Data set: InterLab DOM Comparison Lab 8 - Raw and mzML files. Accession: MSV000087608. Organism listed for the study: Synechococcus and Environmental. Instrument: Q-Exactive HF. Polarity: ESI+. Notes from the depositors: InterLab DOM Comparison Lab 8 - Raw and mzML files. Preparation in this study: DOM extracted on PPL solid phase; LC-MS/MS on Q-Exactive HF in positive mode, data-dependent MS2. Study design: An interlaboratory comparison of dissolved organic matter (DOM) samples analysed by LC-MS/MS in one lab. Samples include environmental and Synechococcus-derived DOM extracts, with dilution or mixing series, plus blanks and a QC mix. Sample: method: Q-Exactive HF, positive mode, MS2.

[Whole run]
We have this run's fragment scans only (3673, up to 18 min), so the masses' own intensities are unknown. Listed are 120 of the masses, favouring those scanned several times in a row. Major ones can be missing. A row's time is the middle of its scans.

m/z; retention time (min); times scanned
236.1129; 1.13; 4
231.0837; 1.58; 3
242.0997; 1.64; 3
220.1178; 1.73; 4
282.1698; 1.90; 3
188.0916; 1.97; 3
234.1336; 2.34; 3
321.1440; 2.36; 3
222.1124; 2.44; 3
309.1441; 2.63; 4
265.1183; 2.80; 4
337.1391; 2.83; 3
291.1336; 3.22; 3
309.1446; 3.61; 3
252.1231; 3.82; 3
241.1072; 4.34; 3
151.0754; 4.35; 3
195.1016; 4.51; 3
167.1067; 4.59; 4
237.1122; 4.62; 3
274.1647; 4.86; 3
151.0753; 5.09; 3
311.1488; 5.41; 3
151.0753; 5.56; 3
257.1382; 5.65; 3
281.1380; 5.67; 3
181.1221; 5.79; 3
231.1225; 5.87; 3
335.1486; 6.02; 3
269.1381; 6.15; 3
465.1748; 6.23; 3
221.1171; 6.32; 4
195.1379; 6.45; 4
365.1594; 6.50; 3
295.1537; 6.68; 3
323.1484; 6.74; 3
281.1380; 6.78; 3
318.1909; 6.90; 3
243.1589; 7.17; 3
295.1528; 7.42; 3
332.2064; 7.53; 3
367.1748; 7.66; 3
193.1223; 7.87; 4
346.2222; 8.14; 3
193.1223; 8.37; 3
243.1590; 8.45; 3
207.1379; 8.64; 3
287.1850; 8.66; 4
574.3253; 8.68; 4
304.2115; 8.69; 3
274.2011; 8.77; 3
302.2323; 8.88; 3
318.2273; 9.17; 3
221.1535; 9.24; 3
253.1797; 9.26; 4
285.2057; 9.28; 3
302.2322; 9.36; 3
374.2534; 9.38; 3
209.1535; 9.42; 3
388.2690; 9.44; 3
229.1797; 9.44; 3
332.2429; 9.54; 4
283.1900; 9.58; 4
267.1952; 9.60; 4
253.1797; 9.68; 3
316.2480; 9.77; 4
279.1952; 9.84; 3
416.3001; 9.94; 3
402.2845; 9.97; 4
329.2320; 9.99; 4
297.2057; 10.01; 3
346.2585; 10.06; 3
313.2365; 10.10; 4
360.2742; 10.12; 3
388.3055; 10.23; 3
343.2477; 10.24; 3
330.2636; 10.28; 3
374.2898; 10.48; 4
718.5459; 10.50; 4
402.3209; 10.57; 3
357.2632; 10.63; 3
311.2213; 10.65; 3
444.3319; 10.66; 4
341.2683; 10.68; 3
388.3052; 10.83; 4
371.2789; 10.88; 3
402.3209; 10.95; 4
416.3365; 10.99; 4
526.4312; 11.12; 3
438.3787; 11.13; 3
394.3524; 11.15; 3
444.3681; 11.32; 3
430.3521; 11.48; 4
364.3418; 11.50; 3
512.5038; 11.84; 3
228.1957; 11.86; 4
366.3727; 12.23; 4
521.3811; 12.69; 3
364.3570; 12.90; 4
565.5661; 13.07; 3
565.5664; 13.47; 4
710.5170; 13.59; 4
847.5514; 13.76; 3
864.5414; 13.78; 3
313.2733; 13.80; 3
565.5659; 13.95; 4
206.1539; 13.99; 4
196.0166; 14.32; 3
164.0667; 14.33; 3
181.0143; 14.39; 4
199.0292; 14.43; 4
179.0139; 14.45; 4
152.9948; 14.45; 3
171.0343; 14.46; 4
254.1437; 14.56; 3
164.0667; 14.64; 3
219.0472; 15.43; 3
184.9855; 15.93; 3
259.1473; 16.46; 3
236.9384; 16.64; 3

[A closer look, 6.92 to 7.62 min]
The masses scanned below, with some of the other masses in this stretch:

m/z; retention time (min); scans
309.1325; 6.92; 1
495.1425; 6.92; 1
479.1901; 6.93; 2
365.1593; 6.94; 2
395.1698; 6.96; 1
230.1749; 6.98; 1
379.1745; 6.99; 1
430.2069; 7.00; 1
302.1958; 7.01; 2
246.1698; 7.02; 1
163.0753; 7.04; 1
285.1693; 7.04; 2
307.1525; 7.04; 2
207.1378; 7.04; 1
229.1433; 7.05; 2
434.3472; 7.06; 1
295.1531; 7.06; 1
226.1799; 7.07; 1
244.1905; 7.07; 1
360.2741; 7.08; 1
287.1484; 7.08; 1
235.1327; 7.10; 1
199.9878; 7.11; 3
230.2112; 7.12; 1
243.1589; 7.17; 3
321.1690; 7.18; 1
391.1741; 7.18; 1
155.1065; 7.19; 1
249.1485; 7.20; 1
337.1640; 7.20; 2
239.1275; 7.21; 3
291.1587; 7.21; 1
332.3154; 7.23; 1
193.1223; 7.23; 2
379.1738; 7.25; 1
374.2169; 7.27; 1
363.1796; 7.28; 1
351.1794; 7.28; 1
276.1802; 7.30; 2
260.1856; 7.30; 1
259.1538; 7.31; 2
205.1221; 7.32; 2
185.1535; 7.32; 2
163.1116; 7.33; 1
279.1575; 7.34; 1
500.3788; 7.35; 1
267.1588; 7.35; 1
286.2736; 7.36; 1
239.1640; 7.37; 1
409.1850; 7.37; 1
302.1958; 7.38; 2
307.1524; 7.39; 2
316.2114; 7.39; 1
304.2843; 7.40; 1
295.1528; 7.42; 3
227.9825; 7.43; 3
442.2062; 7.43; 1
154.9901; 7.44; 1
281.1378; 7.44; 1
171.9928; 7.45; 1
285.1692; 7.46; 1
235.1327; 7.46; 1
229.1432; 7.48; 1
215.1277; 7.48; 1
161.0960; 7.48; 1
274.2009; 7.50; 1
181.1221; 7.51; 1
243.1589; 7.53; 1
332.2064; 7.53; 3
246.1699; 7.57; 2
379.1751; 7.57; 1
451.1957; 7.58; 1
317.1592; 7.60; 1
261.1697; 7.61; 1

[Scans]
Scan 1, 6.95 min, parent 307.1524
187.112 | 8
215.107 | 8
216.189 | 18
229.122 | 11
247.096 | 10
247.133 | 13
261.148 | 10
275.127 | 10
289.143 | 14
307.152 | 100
Neutral losses: H2O to 289.143, CH4O to 275.127, CH2O2 to 261.148, C2H4O2 to 247.133.

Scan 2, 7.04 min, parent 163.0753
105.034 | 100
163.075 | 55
The ion is C10H11O2+.
Annotated peaks:
  105.034 C7H5O+ (loss of C3H6O)
  163.075 precursor

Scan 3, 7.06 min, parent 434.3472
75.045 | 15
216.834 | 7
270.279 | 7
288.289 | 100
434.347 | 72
The ion is C23H48NO6+.
Annotated peaks:
  75.045 C3H7O2+
  270.279 C17H36NO+
  288.289 C17H38NO2+
  434.347 precursor

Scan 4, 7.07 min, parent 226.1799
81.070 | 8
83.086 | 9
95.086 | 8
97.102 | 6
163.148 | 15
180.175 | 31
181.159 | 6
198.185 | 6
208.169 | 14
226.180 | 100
The ion is C13H24NO2+.
Annotated peaks:
  81.070 C6H9+
  83.086 C6H11+
  95.086 C7H11+
  97.102 C7H13+
  163.148 C12H19+ (loss of CH5NO2)
  180.175 C12H22N+ (loss of CH2O2)
  181.159 C12H21O+ (loss of CH3NO)
  198.185 C12H24NO+ (loss of CO)
  208.169 C13H22NO+ (loss of H2O)
  226.180 precursor

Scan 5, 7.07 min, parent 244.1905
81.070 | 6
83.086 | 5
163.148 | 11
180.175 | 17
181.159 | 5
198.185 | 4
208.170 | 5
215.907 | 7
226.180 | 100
C13H26NO3+; most likely C13H25NO3 as [M+H]+. No structure assigned. Likely class: Fatty Acyls.
Annotated peaks:
  81.070 C6H9+
  83.086 C6H11+
  163.148 C12H19+
  180.175 C12H22N+ (loss of CH2O2 + H2O)
  181.159 C12H21O+ (loss of CH5NO2)
  198.185 C12H24NO+ (loss of CH2O2)
  208.170 C13H22NO+ (loss of 2 H2O)
  226.180 C13H24NO2+ (loss of H2O)
Candidates for C13H25NO3 [M+H]+, with the chance of each:
  13-amino-13-oxotridecanoic acid, NC(=O)CCCCCCCCCCCC(=O)O (in silico): 0.21
  other: 0.79

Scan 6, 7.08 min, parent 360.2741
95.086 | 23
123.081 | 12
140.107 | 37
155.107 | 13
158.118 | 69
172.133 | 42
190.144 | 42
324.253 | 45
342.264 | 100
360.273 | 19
C19H38NO5+; most likely C19H37NO5 as [M+H]+. No structure assigned.
Annotated peaks:
  95.086 C7H11+
  123.081 C8H11O+
  140.107 C8H14NO+
  155.107 C9H15O2+
  158.118 C8H16NO2+
  172.133 C9H18NO2+
  190.144 C9H20NO3+
  324.253 C19H34NO3+ (loss of 2 H2O)
  342.264 C19H36NO4+ (loss of H2O)
  360.273 precursor

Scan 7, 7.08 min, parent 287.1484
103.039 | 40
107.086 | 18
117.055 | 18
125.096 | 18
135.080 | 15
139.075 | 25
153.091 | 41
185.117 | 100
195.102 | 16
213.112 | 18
The ion is C14H23O6+.
Annotated peaks:
  103.039 C4H7O3+
  107.086 C8H11+
  117.055 C5H9O3+
  125.096 C8H13O+
  135.080 C9H11O+
  139.075 C8H11O2+
  153.091 C9H13O2+
  185.117 C10H17O3+
  195.102 C11H15O3+ (loss of C3H8O3)
  213.112 C11H17O4+ (loss of C3H6O2)

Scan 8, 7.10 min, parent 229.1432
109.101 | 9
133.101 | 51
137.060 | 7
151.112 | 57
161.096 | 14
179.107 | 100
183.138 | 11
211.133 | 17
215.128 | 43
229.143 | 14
C12H21O4+; most likely C12H20O4 as [M+H]+. No structure assigned.
Annotated peaks:
  109.101 C8H13+
  133.101 C10H13+
  151.112 C10H15O+ (loss of C2H6O3)
  161.096 C11H13O+
  179.107 C11H15O2+
  183.138 C11H19O2+ (loss of CH2O2)
  211.133 C12H19O3+ (loss of H2O)
  215.128 C11H19O4+ (loss of CH2)
  229.143 precursor

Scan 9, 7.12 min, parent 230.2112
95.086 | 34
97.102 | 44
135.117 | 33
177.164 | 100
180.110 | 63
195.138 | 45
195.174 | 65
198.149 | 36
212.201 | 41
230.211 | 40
The ion is C13H28NO2+.
Annotated peaks:
  95.086 C7H11+
  97.102 C7H13+
  135.117 C10H15+
  177.164 C13H21+ (loss of 2 H2O + NH3)
  195.174 C13H23O+ (loss of H2O + NH3)
  212.201 C13H26NO+ (loss of H2O)
  230.211 precursor

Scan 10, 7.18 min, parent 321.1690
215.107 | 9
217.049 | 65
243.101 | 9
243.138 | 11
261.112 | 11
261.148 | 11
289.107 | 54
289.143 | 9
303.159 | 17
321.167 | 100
Neutral losses: H2O to 303.159, CH4O to 289.143, C2H4O2 to 261.148.

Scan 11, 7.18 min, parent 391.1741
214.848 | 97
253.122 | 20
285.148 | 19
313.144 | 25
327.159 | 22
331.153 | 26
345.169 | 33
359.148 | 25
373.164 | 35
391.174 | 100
C21H27O7+; most likely C21H26O7 as [M+H]+. No structure assigned.
Annotated peaks:
  285.148 C18H21O3+
  313.144 C19H21O4+ (loss of C2H6O3)
  327.159 C20H23O4+ (loss of CH2O2 + H2O)
  373.164 C21H25O6+ (loss of H2O)
  391.174 precursor

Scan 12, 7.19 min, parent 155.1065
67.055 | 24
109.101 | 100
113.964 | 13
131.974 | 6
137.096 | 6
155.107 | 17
C9H15O2+; most likely C9H14O2 as [M+H]+. No structure assigned.
Annotated peaks:
  67.055 C5H7+ (loss of C4H8O2)
  109.101 C8H13+ (loss of CH2O2)
  137.096 C9H13O+ (loss of H2O)
  155.107 precursor

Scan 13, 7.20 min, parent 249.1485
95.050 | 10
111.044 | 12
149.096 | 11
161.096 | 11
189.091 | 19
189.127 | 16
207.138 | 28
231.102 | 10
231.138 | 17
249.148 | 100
The ion is C15H21O3+.
Annotated peaks:
  95.050 C6H7O+
  111.044 C6H7O2+
  149.096 C10H13O+
  161.096 C11H13O+ (loss of C4H8O2)
  189.091 C12H13O2+ (loss of C3H8O)
  189.127 C13H17O+ (loss of C2H4O2)
  207.138 C13H19O2+ (loss of C2H2O)
  231.138 C15H19O2+ (loss of H2O)
  249.148 precursor

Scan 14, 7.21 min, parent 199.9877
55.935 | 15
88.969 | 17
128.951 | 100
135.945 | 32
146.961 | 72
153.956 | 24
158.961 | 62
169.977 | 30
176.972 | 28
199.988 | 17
Reads as inorganic or metal-containing ion.

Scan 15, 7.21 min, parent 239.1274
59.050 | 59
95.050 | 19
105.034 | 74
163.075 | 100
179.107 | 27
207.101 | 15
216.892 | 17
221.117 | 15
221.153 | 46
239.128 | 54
C13H19O4+; most likely C13H18O4 as [M+H]+. No structure assigned.
Annotated peaks:
  59.050 C3H7O+
  95.050 C6H7O+
  105.034 C7H5O+
  163.075 C10H11O2+ (loss of C3H8O2)
  179.107 C11H15O2+ (loss of C2H4O2)
  207.101 C12H15O3+ (loss of CH4O)
  221.117 C13H17O3+ (loss of H2O)
  239.128 precursor

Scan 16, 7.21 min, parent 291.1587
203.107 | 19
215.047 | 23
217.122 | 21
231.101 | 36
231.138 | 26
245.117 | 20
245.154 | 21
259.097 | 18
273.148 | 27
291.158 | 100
The ion is C17H23O4+.
Annotated peaks:
  203.107 C13H15O2+ (loss of C4H8O2)
  217.122 C14H17O2+ (loss of C3H6O2)
  231.101 C14H15O3+ (loss of C3H8O)
  231.138 C15H19O2+ (loss of C2H4O2)
  245.117 C15H17O3+ (loss of C2H6O)
  245.154 C16H21O2+ (loss of CH2O2)
  273.148 C17H21O3+ (loss of H2O)
  291.158 precursor

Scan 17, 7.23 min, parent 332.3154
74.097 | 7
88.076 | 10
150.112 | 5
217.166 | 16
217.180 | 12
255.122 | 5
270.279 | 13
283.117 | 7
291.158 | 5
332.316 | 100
The ion is C19H42NO3+. A better scan would help confirm this.

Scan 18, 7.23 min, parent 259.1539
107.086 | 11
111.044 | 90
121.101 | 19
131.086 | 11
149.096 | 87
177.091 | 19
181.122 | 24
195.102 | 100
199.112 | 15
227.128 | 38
C13H23O5+; most likely C13H22O5 as [M+H]+. No structure assigned. Likely class: Fatty Acyls.
Annotated peaks:
  107.086 C8H11+
  111.044 C6H7O2+
  121.101 C9H13+
  131.086 C10H11+
  149.096 C10H13O+
  177.091 C11H13O2+
  181.122 C11H17O2+ (loss of C2H6O3)
  195.102 C11H15O3+
  227.128 C12H19O4+ (loss of CH4O)
Candidates for C13H22O5 [M+H]+, with the chance of each:
  dimethyl 6-oxoundecanedioate, COC(=O)CCCCC(=O)CCCCC(=O)OC: 0.13
  other: 0.87

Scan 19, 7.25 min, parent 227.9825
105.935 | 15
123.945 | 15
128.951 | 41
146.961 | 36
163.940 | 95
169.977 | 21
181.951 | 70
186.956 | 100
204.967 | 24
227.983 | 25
Reads as inorganic or metal-containing ion.

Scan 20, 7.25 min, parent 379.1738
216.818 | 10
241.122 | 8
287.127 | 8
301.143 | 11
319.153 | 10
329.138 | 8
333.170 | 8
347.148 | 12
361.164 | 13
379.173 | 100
Neutral losses: H2O to 361.164, CH4O to 347.148, CH2O2 to 333.170, C2H4O2 to 319.153. Tentative formulas, best first: C19H24N4NaO3+ 0.10.

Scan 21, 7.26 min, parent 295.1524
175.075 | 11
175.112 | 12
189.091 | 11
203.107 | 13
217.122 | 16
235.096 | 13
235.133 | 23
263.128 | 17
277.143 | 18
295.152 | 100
Neutral losses: H2O to 277.143, CH4O to 263.128, C2H4O2 to 235.133.

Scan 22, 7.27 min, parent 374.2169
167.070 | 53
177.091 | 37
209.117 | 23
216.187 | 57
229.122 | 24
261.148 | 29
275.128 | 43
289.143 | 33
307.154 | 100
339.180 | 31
C18H32NO7+; most likely C18H28O7 as [M+NH4]+. No structure assigned.
Annotated peaks:
  167.070 C9H11O3+
  177.091 C11H13O2+
  209.117 C12H17O3+
  216.187 C16H24+•
  229.122 C15H17O2+
  275.128 C16H19O4+
  307.154 C17H23O5+

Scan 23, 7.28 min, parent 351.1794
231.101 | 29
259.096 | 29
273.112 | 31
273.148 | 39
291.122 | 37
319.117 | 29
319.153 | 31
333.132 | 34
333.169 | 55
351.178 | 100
Neutral losses: H2O to 333.169, CH4O to 319.153.

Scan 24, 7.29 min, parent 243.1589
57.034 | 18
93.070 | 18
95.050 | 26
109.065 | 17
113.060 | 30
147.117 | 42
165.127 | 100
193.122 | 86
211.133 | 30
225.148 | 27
The ion is C13H23O4+.
Annotated peaks:
  57.034 C3H5O+
  93.070 C7H9+
  95.050 C6H7O+
  109.065 C7H9O+
  113.060 C6H9O2+
  147.117 C11H15+
  165.127 C11H17O+ (loss of C2H6O3)
  193.122 C12H17O2+
  211.133 C12H19O3+ (loss of CH4O)
  225.148 C13H21O3+ (loss of H2O)

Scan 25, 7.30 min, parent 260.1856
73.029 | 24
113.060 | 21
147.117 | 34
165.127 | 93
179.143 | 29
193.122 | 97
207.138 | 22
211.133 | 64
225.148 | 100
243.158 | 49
C13H26NO4+; most likely C13H22O4 as [M+NH4]+. No structure assigned.
Annotated peaks:
  73.029 C3H5O2+
  113.060 C6H9O2+
  147.117 C11H15+
  165.127 C11H17O+
  179.143 C12H19O+
  193.122 C12H17O2+
  207.138 C13H19O2+ (loss of 2 H2O + NH3)
  211.133 C12H19O3+
  225.148 C13H21O3+ (loss of H2O + NH3)

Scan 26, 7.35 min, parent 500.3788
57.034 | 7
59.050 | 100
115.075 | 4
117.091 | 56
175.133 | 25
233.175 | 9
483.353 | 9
Likely PPG (8), CC(O)COC(C)COC(C)COC(C)COC(C)COC(C)COC(C)COC(C)CO (C24H50O9, [M+NH4]+). Likely class: Organooxygen compounds.
Annotated peaks:
  57.034 C3H5O+
  59.050 C3H7O+
  115.075 C6H11O2+
  117.091 C6H13O2+
  175.133 C9H19O3+
  233.175 C12H25O4+
  483.353 C24H51O9+ (loss of NH3)
Candidates for C24H50O9 [M+NH4]+, with the chance of each:
  PPG (8), CC(O)COC(C)COC(C)COC(C)COC(C)COC(C)COC(C)COC(C)CO: 0.72
  CC(O)COC(C)COC(C)COC(C)COCC(C)OCC(C)OCC(C)OCC(C)O: 0.06
  other: 0.22

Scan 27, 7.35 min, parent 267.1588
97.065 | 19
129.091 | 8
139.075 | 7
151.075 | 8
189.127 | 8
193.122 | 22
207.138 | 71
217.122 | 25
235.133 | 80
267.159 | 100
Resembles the [M+H]+ spectrum of Methyl jasmonate (CCC=CCC1C(=O)CCC1CC(=O)OC, m/z 225.1485); the precursor differs by +C2H2O. (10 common, 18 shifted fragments) Likely C15H22O4, observed as [M+H]+. Treat the relationship as a lead only.
Annotated peaks:
  97.065 C6H9O+
  139.075 C8H11O2+
  151.075 C9H11O2+
  189.127 C13H17O+ (loss of C2H6O3)
  193.122 C12H17O2+ (loss of C3H6O2)
  207.138 C13H19O2+ (loss of C2H4O2)
  217.122 C14H17O2+
  235.133 C14H19O3+ (loss of CH4O)
  267.159 precursor

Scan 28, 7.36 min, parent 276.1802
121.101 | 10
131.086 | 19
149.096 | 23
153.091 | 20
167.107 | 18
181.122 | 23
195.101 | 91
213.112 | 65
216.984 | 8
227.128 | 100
Elutes with scan 18, and the two masses fit one molecule, C13H22O5, as [M+H]+ there and [M+NH4]+ here. That would make the ion C13H26NO5+.
Annotated peaks:
  121.101 C9H13+
  131.086 C10H11+
  149.096 C10H13O+
  167.107 C10H15O2+
  181.122 C11H17O2+
  195.101 C11H15O3+
  213.112 C11H17O4+
  227.128 C12H19O4+
Candidates for C13H22O5 [M+NH4]+, with the chance of each:
  dimethyl 4-oxoundecanedioate, COC(=O)CCCCCCC(=O)CCC(=O)OC: 0.43
  dimethyl 6-oxoundecanedioate, COC(=O)CCCCC(=O)CCCCC(=O)OC: 0.09
  dimethyl 5-oxoundecanedioate, COC(=O)CCCCCC(=O)CCCC(=O)OC: 0.06
  dimethyl 2-(4-oxobutyl)heptanedioate, COC(=O)CCCCC(CCCC=O)C(=O)OC: 0.06
  other: 0.36

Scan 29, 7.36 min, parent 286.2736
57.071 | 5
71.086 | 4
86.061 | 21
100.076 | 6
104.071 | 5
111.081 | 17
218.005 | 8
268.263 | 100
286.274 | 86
C17H36NO2+; most likely C17H35NO2 as [M+H]+. No structure assigned.
Annotated peaks:
  57.071 C4H9+
  71.086 C5H11+
  86.061 C4H8NO+
  100.076 C5H10NO+
  104.071 C4H10NO2+
  111.081 C7H11O+
  268.263 C17H34NO+ (loss of H2O)
  286.274 precursor

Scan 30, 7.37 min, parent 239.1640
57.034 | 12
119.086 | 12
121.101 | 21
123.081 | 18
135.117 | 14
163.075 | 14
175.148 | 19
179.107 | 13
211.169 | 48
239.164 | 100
The ion is C14H23O3+.
Annotated peaks:
  57.034 C3H5O+
  119.086 C9H11+
  121.101 C9H13+
  123.081 C8H11O+
  135.117 C10H15+
  175.148 C13H19+ (loss of CH2O2 + H2O)
  179.107 C11H15O2+ (loss of C3H8O)
  211.169 C13H23O2+ (loss of CO)
  239.164 precursor

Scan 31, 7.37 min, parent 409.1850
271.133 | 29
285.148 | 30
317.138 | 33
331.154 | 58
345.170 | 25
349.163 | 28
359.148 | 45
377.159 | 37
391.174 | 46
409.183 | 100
Neutral losses: CH4O to 377.159, CH2O2 + H2O to 345.170.

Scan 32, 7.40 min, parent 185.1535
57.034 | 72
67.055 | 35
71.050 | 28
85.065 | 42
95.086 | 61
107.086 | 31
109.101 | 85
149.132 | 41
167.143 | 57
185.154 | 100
C11H21O2+; most likely C11H20O2 as [M+H]+. No structure assigned.
Annotated peaks:
  57.034 C3H5O+
  67.055 C5H7+
  71.050 C4H7O+
  85.065 C5H9O+
  95.086 C7H11+ (loss of C4H10O2)
  107.086 C8H11+
  109.101 C8H13+ (loss of C3H8O2)
  149.132 C11H17+ (loss of 2 H2O)
  167.143 C11H19O+ (loss of H2O)
  185.154 precursor

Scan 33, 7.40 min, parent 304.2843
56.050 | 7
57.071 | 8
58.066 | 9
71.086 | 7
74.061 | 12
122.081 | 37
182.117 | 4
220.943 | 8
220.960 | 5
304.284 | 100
Tentative composition C17H38NO3+.
Annotated peaks:
  56.050 C3H6N+
  57.071 C4H9+
  58.066 C3H8N+
  71.086 C5H11+
  74.061 C3H8NO+
  122.081 C4H12NO3+
  304.284 precursor

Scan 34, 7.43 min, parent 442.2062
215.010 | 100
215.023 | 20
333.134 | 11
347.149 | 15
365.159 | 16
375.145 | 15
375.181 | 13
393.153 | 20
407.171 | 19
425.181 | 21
Reads as metal adduct ion.

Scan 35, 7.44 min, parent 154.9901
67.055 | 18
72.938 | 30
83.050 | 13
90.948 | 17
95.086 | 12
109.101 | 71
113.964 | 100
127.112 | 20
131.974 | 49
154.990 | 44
Reads as iron adduct ion (FeC4H7N2O+).

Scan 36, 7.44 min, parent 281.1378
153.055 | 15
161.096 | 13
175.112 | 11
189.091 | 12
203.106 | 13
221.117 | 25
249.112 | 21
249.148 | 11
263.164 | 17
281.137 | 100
Neutral losses: CH4O to 249.112, C2H4O2 to 221.117. Low-mass fragments fit 161.096 C11H13O+, 153.055 C8H9O3+.

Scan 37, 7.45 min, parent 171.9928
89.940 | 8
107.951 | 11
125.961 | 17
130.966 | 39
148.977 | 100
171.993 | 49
Reads as inorganic or metal-containing ion.

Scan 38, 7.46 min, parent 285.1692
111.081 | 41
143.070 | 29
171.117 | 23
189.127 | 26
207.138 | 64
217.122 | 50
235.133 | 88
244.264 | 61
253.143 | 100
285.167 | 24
A weak lead: FA 14:3;O3 methyl ester, C15H24O5, [M+H]+.
Annotated peaks:
  111.081 C7H11O+
  143.070 C7H11O3+
  171.117 C13H15+
  189.127 C13H17O+
  207.138 C13H19O2+ (loss of C2H6O3)
  217.122 C14H17O2+
  235.133 C14H19O3+
  253.143 C14H21O4+ (loss of CH4O)
  285.167 precursor

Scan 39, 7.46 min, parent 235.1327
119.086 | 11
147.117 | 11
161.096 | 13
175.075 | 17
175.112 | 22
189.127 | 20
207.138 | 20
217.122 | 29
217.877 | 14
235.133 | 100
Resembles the [M+H]+ spectrum of Terrecyclic Acid (C=C1C(=O)CC2C3CCC(C(=O)O)C12CC3(C)C, m/z 249.1485); the precursor differs by -CH2. (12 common, 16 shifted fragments) So [M+H]+ of C14H18O3. The scaffold is a hypothesis.
Annotated peaks:
  119.086 C9H11+
  147.117 C11H15+ (loss of C3H4O3)
  161.096 C11H13O+ (loss of C3H6O2)
  175.075 C11H11O2+ (loss of C3H8O)
  175.112 C12H15O+ (loss of C2H4O2)
  189.127 C13H17O+ (loss of CH2O2)
  207.138 C13H19O2+ (loss of CO)
  217.122 C14H17O2+ (loss of H2O)
  235.133 precursor

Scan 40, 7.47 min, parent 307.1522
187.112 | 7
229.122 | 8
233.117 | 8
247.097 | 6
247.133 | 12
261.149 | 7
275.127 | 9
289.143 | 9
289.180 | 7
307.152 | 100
Neutral losses: H2O to 289.143, CH4O to 275.127, C2H4O2 to 247.133.

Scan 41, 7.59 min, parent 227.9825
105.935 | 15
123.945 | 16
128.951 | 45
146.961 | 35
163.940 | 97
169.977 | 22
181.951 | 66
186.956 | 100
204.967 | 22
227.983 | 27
Reads as inorganic or metal-containing ion.

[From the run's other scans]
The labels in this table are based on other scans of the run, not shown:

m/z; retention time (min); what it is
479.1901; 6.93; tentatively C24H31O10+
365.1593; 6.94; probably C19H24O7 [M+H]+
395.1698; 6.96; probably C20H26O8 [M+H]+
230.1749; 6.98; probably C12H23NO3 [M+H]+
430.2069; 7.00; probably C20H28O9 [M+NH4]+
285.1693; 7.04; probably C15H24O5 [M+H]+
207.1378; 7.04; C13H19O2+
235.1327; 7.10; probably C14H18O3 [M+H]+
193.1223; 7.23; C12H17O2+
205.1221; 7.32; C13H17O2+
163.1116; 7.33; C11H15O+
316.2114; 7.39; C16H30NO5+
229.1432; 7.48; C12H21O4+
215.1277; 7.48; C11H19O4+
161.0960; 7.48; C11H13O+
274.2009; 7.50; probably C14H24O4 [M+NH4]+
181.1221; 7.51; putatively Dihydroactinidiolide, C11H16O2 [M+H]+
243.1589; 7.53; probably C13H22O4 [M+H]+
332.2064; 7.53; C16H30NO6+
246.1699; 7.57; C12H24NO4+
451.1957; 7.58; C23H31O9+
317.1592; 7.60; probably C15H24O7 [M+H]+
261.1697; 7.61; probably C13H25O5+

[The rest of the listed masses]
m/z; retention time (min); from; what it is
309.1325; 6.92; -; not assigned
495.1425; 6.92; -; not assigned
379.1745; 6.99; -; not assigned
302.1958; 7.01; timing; probably [M+NH4]+ of the molecule that gives 285.1693 (C15H24O5)
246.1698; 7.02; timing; probably [M+NH4]+ of the molecule that gives 229.1433 (C12H20O4)
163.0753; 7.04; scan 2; C10H11O2+
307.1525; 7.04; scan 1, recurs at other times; not assigned (perhaps background, or a peak's tail)
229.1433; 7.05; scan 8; probably C12H20O4 [M+H]+
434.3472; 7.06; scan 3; C23H48NO6+
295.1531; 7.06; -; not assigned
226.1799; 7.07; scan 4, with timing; probably [M+H-H2O]+ of the molecule that gives 244.1905 (C13H25NO3)
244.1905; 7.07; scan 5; probably C13H25NO3 [M+H]+
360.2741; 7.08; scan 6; probably C19H37NO5 [M+H]+
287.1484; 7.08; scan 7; C14H23O6+
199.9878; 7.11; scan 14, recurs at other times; probably an inorganic or metal-containing ion (perhaps background, or a peak's tail)
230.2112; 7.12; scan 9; C13H28NO2+
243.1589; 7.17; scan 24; C13H23O4+
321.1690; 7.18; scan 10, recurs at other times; not assigned (perhaps background, or a peak's tail)
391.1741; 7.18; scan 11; probably C21H26O7 [M+H]+
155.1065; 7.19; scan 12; probably C9H14O2 [M+H]+
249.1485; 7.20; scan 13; C15H21O3+
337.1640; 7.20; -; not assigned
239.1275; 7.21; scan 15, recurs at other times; probably C13H18O4 [M+H]+ (perhaps background, or a peak's tail)
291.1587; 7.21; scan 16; C17H23O4+
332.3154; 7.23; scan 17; probably C19H42NO3+
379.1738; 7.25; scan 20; not assigned
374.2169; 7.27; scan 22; probably C18H28O7 [M+NH4]+
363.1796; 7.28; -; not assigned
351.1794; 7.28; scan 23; not assigned
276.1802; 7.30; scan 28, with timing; probably [M+NH4]+ of the molecule that gives 259.1538 (C13H22O5)
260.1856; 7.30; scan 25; probably C13H22O4 [M+NH4]+
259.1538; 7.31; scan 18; probably C13H22O5 [M+H]+
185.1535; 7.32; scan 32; probably C11H20O2 [M+H]+
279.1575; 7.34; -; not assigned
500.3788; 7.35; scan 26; likely PPG (8), C24H50O9 [M+NH4]+, usually a lab contaminant
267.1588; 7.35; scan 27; probably C15H22O4 [M+H]+
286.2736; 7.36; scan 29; probably C17H35NO2 [M+H]+
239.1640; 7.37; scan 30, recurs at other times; C14H23O3+ (perhaps background, or a peak's tail)
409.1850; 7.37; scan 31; not assigned
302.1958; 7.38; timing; probably [M+NH4]+ of the molecule that gives 285.1692 (tentatively FA 14:3;O3 methyl ester)
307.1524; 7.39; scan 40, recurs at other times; not assigned (perhaps background, or a peak's tail)
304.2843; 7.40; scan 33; tentatively C17H38NO3+
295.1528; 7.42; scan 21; not assigned
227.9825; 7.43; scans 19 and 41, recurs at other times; probably an inorganic or metal-containing ion (perhaps background, or a peak's tail)
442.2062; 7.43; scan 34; probably a metal adduct ion
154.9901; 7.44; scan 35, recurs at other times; probably an iron adduct ion (perhaps background, or a peak's tail)
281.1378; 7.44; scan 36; not assigned
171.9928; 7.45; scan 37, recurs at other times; probably an inorganic or metal-containing ion (perhaps background, or a peak's tail)
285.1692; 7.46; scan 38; tentatively FA 14:3;O3 methyl ester, C15H24O5 [M+H]+
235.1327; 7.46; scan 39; probably C14H18O3 [M+H]+
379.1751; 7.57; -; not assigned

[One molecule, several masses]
- At 7.04 min, 2 masses probably come from one molecule, C15H24O5: 285.1693 [M+H]+ and 302.1958 [M+NH4]+.
- At 7.05 min, 2 masses probably come from one molecule, C12H20O4: 229.1433 [M+H]+ and 246.1698 [M+NH4]+.
- At 7.07 min, 2 masses probably come from one molecule, C13H25NO3: 244.1905 [M+H]+ and 226.1799 [M+H-H2O]+.
- At 7.31 min, 2 masses probably come from one molecule, C13H22O5: 259.1538 [M+H]+ and 276.1802 [M+NH4]+.
- At 7.46 min, 2 masses probably come from one molecule, tentatively FA 14:3;O3 methyl ester (C15H24O5): 285.1692 [M+H]+ and 302.1958 [M+NH4]+.